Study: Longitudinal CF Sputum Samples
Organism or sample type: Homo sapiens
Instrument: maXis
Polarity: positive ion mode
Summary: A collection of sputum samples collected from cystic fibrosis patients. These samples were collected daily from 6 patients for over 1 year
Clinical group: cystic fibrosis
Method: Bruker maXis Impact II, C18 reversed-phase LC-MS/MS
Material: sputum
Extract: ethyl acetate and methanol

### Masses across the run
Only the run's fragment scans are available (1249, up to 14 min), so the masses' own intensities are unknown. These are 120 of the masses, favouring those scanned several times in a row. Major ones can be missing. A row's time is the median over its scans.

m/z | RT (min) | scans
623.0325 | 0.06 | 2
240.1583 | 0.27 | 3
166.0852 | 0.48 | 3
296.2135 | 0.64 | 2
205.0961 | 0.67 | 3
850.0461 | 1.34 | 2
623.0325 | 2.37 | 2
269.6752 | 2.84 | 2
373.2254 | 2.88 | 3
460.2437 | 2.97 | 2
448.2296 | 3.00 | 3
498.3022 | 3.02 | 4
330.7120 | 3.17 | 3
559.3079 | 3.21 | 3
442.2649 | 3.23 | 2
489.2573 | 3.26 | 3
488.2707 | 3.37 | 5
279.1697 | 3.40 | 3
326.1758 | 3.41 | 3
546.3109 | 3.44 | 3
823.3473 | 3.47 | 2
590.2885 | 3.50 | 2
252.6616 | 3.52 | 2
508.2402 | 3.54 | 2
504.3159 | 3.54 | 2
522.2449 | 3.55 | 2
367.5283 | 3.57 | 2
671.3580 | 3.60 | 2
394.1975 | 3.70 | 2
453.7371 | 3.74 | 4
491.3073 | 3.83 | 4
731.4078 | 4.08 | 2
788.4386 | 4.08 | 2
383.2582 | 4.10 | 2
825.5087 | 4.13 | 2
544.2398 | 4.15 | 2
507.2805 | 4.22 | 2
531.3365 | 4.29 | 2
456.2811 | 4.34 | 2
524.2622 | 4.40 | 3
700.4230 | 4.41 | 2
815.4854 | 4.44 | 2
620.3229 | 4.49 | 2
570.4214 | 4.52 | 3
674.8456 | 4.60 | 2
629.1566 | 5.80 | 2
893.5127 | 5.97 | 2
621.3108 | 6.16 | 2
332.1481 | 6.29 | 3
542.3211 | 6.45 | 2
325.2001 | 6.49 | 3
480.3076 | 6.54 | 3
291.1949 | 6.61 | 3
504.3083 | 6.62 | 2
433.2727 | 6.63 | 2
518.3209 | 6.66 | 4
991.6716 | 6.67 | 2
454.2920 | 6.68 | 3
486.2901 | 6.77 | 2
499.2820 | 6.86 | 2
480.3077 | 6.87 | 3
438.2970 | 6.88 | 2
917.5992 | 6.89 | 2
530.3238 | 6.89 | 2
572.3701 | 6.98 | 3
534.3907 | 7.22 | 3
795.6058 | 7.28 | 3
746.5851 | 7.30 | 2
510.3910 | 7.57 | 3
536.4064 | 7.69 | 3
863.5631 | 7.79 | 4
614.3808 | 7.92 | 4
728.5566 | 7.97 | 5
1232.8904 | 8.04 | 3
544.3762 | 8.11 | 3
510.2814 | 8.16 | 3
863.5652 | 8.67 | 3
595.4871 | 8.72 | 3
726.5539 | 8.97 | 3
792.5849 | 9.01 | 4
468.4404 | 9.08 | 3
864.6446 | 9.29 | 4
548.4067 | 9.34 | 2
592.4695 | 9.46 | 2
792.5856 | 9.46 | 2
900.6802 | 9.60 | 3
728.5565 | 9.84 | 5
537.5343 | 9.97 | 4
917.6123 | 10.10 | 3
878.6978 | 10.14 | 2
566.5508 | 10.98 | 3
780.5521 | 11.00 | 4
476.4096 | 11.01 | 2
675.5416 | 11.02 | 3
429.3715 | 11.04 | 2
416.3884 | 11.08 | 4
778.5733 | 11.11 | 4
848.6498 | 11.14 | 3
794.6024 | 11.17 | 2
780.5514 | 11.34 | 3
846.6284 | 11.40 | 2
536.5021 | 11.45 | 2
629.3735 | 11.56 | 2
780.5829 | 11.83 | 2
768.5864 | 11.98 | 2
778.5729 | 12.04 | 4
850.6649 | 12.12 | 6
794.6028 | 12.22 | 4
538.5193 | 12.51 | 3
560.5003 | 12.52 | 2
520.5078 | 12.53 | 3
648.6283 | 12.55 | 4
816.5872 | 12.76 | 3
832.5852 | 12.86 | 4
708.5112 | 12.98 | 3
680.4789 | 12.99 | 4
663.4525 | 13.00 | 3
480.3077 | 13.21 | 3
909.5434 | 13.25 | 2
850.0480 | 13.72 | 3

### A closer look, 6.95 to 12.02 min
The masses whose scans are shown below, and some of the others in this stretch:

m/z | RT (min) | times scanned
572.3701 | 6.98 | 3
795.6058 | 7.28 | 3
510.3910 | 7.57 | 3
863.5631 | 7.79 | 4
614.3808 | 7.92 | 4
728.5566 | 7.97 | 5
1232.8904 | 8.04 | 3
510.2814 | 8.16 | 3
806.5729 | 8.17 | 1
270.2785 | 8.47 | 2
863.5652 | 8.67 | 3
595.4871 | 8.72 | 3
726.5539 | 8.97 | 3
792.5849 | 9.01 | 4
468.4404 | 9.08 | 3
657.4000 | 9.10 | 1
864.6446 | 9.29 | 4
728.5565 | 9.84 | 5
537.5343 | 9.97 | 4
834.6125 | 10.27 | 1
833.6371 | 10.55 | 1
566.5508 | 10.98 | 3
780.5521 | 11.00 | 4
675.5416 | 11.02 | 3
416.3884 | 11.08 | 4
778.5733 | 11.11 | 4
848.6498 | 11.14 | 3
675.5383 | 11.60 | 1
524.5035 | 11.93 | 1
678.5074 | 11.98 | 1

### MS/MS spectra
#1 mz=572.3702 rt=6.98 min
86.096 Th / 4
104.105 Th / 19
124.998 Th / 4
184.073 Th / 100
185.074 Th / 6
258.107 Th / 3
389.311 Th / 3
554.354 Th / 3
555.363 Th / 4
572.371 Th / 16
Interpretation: [M+H]+ of LPC 22:4, C30H54NO7P; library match, given at the level the spectrum supports. Double-bond position and branching are not determined. (lysophosphatidylcholine)

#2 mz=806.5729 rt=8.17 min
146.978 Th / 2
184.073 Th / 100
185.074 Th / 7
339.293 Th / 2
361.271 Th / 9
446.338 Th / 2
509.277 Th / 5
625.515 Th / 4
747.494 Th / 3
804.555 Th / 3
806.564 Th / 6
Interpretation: C46H81NO8P+; most likely C46H80NO8P as [M+H]+. No structure assigned. Class: Glycerophospholipids.

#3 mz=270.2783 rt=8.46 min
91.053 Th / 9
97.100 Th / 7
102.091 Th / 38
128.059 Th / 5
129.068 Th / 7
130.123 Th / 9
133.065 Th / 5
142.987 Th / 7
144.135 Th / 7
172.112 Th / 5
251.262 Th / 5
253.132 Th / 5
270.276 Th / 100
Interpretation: C17H36NO+; most likely C17H35NO as [M+H]+. No structure assigned.

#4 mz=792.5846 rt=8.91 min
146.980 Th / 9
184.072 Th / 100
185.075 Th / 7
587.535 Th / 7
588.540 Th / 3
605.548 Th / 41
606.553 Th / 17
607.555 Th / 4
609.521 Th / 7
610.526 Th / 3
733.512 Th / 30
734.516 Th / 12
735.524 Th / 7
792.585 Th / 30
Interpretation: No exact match. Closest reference: PC 36:1 ([M+Na]+ 810.5983), shifted by -18.0106 (-H2O). That gives C44H84NNaO7P+. Treat the relationship as a lead only.

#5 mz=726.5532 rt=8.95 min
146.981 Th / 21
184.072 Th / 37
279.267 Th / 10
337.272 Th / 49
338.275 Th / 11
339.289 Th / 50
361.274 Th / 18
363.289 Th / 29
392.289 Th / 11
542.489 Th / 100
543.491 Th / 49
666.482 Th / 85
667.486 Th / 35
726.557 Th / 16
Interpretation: No formula scored well. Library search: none.

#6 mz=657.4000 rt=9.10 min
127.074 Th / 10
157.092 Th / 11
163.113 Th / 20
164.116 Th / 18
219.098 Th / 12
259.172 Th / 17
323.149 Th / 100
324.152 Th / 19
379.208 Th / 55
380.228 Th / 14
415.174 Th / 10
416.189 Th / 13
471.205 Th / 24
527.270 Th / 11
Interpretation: Small ions: 127.074 C7H11O2+. No formula scored well. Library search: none.

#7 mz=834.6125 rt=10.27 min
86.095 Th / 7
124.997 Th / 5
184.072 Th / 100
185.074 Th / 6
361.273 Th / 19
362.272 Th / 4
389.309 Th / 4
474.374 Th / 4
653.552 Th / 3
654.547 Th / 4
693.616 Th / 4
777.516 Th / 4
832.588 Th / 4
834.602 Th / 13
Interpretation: The ion is C47H90KNO6P+. Another ion of the same compound would help confirm this.

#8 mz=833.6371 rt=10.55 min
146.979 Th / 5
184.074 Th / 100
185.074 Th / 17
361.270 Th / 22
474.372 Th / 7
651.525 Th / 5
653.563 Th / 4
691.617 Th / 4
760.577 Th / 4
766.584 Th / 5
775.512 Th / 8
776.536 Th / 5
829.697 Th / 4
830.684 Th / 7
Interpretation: Likely the lipid PS O-39:2 (C45H86NO9P, [M+NH4]+).

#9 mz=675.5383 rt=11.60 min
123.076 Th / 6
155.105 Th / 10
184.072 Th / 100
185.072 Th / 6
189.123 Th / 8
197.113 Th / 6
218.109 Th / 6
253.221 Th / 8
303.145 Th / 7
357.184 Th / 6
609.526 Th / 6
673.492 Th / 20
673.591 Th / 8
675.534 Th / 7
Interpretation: C37H76N2O6P+; most likely C37H75N2O6P as [M+H]+. No structure assigned.

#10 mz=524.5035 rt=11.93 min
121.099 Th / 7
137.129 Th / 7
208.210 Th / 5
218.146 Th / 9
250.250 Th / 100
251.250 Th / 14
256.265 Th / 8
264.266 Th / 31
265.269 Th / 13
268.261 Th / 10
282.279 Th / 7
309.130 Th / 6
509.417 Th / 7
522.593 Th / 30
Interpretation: Peaks explained: 268.261 C17H34NO+, 264.266 C18H34N+, 250.250 C17H32N+, 121.099 C9H13+. Cer 33:1;O2, C33H65NO3, [M+H]+; ceramide by its class-specific fragments.

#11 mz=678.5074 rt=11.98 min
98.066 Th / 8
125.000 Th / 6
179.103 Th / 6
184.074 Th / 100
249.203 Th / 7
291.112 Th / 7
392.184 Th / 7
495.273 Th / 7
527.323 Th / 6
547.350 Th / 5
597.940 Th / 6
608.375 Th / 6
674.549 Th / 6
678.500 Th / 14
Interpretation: Tentatively the lipid PC 28:0 (C36H72NO8P, [M+H]+).

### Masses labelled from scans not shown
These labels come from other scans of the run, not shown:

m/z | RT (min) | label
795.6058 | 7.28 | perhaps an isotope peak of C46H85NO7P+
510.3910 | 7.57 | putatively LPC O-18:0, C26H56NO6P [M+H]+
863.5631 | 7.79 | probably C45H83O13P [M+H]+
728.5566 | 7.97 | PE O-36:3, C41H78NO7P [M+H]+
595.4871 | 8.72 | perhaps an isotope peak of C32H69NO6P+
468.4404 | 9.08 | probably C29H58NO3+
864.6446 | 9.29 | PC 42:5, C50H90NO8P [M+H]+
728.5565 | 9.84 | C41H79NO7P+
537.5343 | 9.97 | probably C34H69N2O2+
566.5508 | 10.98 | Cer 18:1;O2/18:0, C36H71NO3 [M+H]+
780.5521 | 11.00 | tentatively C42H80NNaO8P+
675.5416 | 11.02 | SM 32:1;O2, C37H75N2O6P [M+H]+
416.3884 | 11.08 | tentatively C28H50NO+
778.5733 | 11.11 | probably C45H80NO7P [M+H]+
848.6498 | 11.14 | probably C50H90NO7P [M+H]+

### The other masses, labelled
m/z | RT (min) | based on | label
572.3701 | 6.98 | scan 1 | putatively LPC 22:4, C30H54NO7P [M+H]+
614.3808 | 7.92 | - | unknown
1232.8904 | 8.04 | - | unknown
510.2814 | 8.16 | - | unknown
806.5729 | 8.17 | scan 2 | probably C46H80NO8P [M+H]+
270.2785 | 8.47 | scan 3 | probably C17H35NO [M+H]+
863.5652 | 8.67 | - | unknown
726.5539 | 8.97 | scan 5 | unknown
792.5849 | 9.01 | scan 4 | C44H84NNaO7P+
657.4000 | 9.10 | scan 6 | unknown
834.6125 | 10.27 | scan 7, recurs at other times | probably C47H90KNO6P+ (perhaps background, or a peak's tail)
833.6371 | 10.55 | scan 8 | likely PS O-39:2, C45H86NO9P [M+NH4]+
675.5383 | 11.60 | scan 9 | probably C37H75N2O6P [M+H]+
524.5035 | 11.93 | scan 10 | Cer 33:1;O2, C33H65NO3 [M+H]+
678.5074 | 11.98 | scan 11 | tentatively PC 28:0, C36H72NO8P [M+H]+